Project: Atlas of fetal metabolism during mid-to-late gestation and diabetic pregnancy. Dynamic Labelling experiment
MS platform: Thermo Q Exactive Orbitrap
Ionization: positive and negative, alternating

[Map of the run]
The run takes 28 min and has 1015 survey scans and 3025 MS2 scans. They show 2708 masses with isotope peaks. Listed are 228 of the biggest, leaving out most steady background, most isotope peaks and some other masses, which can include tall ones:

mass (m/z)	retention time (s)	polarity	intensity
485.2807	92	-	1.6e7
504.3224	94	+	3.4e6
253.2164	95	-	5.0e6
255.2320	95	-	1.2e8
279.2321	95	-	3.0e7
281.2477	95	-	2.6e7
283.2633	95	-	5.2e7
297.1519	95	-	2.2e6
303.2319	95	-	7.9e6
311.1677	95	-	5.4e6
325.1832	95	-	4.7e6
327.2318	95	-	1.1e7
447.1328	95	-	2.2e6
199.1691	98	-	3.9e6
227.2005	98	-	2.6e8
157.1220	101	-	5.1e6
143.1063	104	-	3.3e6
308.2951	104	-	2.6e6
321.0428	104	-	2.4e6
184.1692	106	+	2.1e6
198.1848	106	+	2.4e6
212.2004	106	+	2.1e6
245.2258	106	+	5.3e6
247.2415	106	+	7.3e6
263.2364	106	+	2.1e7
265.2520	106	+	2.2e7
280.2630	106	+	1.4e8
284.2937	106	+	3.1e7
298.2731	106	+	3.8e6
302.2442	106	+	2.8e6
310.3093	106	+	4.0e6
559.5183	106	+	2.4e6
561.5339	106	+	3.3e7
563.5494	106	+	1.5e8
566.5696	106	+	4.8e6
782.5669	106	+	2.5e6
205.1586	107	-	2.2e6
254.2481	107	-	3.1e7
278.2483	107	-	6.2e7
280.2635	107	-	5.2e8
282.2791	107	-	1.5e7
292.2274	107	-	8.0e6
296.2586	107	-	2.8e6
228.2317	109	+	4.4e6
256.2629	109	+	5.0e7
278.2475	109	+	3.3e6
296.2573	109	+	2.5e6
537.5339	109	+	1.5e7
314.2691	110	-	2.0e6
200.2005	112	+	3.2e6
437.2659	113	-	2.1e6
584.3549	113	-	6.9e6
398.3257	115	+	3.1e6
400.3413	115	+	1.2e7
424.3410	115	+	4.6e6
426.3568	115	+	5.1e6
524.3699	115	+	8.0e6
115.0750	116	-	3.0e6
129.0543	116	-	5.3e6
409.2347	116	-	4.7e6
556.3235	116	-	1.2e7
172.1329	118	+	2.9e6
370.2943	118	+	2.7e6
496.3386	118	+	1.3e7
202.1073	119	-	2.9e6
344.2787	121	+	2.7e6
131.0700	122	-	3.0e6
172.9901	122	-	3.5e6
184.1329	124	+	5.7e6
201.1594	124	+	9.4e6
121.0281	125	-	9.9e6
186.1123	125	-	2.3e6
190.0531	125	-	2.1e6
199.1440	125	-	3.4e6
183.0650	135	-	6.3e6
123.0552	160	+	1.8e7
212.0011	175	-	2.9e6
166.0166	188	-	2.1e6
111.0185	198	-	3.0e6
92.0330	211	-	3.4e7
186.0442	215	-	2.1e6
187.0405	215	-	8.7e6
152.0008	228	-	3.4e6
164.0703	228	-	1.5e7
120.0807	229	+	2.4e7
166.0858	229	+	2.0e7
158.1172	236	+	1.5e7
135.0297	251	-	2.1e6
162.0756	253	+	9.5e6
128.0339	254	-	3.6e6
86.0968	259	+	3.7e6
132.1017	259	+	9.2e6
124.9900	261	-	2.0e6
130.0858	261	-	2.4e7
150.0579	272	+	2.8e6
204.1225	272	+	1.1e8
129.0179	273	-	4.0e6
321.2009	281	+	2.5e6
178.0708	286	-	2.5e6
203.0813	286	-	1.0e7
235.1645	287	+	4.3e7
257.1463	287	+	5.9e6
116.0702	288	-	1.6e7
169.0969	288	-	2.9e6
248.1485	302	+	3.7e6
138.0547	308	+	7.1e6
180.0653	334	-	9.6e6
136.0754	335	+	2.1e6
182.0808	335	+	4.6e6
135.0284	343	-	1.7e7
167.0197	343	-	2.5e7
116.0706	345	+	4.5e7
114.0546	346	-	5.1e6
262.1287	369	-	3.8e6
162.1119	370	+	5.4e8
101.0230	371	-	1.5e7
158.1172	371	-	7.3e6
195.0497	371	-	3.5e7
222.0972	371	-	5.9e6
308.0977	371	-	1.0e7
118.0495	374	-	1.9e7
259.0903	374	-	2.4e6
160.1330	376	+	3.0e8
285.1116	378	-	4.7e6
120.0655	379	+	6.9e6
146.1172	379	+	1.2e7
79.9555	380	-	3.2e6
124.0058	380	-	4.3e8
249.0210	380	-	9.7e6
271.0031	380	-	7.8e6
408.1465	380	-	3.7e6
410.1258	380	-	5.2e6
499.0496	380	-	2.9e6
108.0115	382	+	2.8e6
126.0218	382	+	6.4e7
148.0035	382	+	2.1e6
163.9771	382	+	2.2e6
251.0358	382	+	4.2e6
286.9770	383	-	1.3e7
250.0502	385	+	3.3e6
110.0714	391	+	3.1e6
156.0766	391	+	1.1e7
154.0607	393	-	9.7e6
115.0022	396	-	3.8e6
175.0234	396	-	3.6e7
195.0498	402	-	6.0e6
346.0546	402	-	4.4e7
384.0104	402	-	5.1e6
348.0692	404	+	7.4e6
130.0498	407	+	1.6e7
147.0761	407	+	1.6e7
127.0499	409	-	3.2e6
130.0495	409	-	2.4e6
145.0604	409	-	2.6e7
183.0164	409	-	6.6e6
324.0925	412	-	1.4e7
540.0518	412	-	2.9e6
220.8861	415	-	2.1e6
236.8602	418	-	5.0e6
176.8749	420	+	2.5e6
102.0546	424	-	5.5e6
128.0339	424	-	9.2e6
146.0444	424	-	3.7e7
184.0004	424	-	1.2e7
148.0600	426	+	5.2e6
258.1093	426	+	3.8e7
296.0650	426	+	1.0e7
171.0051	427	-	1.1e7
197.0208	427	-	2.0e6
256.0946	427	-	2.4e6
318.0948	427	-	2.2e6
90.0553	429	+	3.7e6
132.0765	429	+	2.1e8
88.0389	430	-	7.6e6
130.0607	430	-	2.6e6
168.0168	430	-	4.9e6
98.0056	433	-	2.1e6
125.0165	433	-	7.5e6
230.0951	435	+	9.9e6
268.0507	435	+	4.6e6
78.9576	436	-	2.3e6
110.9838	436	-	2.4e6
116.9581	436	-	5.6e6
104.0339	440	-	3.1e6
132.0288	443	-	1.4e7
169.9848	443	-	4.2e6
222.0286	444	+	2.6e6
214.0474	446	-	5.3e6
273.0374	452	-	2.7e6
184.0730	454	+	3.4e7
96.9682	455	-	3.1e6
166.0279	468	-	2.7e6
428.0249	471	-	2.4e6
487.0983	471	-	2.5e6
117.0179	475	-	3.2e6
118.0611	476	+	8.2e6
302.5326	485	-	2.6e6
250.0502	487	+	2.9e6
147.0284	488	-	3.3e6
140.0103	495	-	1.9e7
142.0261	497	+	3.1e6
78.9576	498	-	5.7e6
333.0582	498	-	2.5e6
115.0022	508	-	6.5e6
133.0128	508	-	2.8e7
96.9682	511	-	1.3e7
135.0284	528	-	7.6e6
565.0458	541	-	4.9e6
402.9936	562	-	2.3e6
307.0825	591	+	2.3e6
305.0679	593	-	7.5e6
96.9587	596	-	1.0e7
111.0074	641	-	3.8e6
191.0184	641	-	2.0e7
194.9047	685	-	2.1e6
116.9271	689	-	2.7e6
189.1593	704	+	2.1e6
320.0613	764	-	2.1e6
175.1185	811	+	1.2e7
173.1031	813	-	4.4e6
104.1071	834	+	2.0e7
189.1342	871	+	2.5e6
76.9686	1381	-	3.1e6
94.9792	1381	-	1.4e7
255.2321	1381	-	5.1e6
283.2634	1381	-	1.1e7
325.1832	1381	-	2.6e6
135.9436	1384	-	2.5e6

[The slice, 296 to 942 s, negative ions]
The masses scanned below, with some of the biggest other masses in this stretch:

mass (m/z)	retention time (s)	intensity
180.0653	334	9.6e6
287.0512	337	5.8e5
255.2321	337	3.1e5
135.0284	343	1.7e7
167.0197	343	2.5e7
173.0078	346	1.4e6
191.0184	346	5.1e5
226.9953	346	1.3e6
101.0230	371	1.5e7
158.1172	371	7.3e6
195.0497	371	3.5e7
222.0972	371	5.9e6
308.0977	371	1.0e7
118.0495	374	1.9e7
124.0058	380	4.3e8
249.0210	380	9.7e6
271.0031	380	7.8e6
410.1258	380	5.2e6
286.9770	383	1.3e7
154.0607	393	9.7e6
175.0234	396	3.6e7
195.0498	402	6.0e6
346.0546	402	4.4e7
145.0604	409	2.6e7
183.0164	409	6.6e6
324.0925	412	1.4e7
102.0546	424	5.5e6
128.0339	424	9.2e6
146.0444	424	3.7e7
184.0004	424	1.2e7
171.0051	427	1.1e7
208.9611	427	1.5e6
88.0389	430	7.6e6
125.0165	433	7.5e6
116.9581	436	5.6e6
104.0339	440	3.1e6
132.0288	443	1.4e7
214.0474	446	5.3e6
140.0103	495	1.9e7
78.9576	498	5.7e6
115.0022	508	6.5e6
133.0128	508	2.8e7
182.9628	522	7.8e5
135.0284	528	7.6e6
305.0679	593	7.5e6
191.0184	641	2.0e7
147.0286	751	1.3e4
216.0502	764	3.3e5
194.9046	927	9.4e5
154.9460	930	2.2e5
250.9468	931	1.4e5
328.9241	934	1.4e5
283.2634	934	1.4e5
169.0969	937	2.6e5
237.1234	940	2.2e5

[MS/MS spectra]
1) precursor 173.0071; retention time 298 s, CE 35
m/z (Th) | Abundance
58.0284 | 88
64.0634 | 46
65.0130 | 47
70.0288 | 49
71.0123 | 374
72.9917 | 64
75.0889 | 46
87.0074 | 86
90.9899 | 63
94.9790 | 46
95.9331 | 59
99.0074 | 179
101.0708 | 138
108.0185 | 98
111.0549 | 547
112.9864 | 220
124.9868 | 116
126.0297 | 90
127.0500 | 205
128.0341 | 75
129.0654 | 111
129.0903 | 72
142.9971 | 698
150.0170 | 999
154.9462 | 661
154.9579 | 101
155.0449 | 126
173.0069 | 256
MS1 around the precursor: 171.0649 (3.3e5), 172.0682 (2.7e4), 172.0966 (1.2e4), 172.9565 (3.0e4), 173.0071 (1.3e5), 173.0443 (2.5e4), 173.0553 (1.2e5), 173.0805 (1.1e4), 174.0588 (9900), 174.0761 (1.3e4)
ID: Mass differences fit CH2O to 142.9971. Formula: undetermined. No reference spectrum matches. The spectrum may be mixed.

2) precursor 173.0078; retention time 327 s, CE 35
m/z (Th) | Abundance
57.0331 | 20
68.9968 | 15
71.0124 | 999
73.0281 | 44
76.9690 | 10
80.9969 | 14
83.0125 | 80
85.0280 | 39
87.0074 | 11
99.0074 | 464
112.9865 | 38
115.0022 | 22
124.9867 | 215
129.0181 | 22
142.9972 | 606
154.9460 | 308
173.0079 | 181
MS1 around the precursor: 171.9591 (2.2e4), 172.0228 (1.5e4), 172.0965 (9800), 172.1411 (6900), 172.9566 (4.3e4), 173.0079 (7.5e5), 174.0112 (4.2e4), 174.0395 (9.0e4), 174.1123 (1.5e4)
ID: Composition C6H5O6-; not identified further. A better scan would help confirm this.

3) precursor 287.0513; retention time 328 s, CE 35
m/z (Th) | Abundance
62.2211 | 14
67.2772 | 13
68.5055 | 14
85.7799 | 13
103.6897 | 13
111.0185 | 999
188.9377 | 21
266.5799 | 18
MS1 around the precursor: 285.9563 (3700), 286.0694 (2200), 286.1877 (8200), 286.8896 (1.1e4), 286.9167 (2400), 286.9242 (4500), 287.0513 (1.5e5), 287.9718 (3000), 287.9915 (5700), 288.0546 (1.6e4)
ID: Best ion formula, uncertain: C10H11N2O8-. A better scan would help confirm this.

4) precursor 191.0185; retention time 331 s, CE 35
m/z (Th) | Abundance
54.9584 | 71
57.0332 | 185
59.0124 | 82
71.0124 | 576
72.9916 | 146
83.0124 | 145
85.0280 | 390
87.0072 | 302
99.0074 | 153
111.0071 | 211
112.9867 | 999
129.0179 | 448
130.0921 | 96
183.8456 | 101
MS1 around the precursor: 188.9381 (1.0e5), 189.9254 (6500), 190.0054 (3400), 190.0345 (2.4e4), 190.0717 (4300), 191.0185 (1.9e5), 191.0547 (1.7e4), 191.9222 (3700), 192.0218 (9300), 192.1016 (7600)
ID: Composition C6H7O7-; not identified further. A better scan would help confirm this.

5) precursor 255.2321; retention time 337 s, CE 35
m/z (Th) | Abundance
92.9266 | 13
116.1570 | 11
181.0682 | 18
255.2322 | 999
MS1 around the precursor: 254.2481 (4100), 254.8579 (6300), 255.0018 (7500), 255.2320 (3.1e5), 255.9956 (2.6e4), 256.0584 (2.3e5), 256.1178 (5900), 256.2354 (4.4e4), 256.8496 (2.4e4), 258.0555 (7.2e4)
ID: Composition C16H31O2-; not identified further.

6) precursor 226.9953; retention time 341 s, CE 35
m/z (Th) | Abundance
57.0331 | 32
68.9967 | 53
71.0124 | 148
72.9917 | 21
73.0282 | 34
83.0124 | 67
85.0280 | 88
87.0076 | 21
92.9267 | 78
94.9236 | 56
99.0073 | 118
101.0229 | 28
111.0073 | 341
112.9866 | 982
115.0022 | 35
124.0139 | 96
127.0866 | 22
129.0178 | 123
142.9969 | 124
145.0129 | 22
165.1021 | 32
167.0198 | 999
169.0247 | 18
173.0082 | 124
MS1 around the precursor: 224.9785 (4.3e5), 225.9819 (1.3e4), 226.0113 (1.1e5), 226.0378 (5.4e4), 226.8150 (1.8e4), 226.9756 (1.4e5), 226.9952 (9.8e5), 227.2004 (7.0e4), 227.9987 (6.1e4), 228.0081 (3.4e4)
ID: Best ion formula, uncertain: C6H8ClO7-. Another ion of the same compound would help confirm this.

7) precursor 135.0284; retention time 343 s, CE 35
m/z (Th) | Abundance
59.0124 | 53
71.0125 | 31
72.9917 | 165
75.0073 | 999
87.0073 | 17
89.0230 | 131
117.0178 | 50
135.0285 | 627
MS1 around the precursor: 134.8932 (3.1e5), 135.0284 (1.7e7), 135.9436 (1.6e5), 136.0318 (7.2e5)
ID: Mass differences fit CH2O2 to 89.0230, C2H4O2 to 75.0073. Formula: undetermined. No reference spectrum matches.

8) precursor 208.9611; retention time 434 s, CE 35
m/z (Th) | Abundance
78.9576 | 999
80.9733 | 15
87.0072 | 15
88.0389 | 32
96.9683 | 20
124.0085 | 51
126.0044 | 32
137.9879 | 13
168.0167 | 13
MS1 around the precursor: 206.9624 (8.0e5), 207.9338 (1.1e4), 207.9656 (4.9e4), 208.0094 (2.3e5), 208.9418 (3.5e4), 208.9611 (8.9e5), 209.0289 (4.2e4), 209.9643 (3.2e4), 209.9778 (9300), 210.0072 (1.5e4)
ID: Reads as inorganic or metal-containing ion. (p = 0.80)

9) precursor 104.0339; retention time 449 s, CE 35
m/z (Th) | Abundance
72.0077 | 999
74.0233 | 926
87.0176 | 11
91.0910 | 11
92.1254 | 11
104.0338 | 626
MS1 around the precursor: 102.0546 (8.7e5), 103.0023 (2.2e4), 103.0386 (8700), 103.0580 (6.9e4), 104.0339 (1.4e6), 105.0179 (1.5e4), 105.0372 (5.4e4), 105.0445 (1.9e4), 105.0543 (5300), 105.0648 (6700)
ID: Mass differences fit CH2O to 74.0233, CH4O to 72.0077. Formula: undetermined. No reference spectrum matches.

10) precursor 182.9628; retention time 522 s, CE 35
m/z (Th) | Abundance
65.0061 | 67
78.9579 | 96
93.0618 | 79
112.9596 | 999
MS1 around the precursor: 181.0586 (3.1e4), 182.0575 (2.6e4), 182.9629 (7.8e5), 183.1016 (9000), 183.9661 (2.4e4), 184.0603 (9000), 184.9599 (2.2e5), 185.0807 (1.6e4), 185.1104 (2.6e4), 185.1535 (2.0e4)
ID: Reads as inorganic or metal-containing ion. (p = 0.65)

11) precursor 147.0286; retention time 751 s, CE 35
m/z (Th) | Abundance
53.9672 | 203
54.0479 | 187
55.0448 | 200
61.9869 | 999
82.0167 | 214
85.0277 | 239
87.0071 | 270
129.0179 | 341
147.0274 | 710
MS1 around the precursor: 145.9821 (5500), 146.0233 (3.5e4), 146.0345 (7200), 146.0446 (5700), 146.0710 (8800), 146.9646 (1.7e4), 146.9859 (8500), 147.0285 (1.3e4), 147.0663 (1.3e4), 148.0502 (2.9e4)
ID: Mass differences fit H2O to 129.0179. Formula: undetermined. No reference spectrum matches. The spectrum may be mixed.

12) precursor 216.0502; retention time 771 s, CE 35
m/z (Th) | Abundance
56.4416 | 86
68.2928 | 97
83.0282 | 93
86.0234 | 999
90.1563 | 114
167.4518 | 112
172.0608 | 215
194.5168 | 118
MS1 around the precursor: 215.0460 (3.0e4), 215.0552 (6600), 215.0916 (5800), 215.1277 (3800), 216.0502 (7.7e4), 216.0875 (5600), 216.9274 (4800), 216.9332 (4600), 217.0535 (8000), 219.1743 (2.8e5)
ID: Composition C8H10NO6-; not identified further. A better scan would help confirm this.

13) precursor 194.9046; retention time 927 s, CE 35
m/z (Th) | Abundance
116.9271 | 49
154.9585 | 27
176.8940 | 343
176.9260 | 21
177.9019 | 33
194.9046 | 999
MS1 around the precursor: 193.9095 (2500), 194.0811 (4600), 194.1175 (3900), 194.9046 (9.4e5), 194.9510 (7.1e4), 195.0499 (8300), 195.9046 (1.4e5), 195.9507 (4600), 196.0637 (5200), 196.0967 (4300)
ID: Reads as inorganic or metal-containing ion. (p = 0.80)

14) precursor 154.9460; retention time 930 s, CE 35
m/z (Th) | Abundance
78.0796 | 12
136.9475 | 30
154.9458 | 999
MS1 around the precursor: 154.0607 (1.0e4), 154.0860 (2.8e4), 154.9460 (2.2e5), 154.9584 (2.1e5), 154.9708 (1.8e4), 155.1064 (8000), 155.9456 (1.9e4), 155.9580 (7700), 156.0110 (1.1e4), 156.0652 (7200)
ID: Reads as inorganic or metal-containing ion. A better scan would help confirm this. (p = 0.78) The spectrum may be mixed.

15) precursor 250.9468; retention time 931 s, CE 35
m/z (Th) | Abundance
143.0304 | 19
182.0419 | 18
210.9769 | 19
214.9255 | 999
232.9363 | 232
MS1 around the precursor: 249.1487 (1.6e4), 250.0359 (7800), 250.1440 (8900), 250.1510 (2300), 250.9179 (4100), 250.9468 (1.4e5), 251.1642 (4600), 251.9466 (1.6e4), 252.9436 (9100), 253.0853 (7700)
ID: Reads as inorganic or metal-containing ion. (p = 0.80)

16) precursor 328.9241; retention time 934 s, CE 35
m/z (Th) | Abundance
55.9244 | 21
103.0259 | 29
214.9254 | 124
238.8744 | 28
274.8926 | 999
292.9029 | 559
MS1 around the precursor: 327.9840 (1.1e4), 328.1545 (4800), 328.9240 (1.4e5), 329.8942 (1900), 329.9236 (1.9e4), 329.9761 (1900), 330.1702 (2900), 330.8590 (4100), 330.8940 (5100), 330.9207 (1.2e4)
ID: Reads as inorganic or metal-containing ion. (p = 0.80)

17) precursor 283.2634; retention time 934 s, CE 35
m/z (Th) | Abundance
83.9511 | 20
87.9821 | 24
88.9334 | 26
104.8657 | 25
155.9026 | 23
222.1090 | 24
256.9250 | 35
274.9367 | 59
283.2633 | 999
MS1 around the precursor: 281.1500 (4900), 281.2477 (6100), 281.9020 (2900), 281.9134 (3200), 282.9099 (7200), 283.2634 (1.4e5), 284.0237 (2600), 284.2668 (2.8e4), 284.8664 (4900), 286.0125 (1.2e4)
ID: Best ion formula, uncertain: C18H35O2-.

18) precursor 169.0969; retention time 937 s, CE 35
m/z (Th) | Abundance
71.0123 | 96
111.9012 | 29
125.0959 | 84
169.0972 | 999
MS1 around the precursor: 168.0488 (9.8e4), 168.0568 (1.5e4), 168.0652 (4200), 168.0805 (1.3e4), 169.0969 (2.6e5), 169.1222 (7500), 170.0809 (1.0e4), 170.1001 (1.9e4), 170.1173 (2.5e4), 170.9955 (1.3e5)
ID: Composition C8H13N2O2-; not identified further. A better scan would help confirm this.

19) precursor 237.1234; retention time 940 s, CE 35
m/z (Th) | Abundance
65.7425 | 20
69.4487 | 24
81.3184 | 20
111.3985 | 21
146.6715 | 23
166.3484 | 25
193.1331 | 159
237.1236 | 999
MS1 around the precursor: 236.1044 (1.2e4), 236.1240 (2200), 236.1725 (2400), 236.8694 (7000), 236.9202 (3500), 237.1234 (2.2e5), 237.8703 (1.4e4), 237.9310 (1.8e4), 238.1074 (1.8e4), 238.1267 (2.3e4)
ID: Best ion formula, uncertain: C12H17N2O3-. A better scan would help confirm this.

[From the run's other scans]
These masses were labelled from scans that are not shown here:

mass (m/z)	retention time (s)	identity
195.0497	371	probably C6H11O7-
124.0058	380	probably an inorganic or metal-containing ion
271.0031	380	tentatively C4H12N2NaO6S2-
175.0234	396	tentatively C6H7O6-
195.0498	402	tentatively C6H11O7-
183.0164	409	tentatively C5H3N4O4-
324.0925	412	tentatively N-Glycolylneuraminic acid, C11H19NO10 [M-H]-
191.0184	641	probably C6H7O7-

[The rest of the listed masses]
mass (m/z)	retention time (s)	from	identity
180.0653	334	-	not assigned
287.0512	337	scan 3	tentatively C10H11N2O8-
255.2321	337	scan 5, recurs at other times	probably C16H31O2- (perhaps background, or a peak's tail)
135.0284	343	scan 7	not assigned
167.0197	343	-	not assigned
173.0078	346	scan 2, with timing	probably [M-H-H2O]- of the molecule that gives 226.9953 (tentatively C6H8O7)
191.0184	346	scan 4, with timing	probably [M-H]- of the molecule that gives 226.9953 (tentatively C6H8O7)
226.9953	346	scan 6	tentatively C6H8ClO7-, which with 191.0184 and 173.0078 fits [M+Cl]- of C6H8O7
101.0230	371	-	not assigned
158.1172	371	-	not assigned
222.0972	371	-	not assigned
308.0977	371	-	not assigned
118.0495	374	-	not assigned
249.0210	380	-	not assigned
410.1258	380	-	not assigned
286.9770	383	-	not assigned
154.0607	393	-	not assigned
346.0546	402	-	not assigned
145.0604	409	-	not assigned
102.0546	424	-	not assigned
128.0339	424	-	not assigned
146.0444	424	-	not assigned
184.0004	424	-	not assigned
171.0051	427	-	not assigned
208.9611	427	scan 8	probably an inorganic or metal-containing ion
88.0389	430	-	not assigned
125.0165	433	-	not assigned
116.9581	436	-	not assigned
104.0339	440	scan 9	not assigned
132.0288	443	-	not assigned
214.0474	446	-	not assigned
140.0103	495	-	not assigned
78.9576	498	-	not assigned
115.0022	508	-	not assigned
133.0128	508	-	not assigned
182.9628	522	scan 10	probably an inorganic or metal-containing ion
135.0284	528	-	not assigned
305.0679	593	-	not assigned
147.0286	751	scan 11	not assigned
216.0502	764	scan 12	probably C8H10NO6-
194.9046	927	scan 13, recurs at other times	probably an inorganic or metal-containing ion (perhaps background, or a peak's tail)
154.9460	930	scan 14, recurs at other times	probably an inorganic or metal-containing ion (perhaps background, or a peak's tail)
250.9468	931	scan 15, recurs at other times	probably an inorganic or metal-containing ion (perhaps background, or a peak's tail)
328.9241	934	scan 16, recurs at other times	probably an inorganic or metal-containing ion (perhaps background, or a peak's tail)
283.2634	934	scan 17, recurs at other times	tentatively C18H35O2- (perhaps background, or a peak's tail)
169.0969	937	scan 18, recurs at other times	probably C8H13N2O2- (perhaps background, or a peak's tail)
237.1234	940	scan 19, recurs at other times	tentatively C12H17N2O3- (perhaps background, or a peak's tail)

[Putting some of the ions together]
- At 346 s, 3 masses probably come from one molecule, C6H8O7: 226.9953 [M+Cl]-, 191.0184 [M-H]- and 173.0078 [M-H-H2O]-.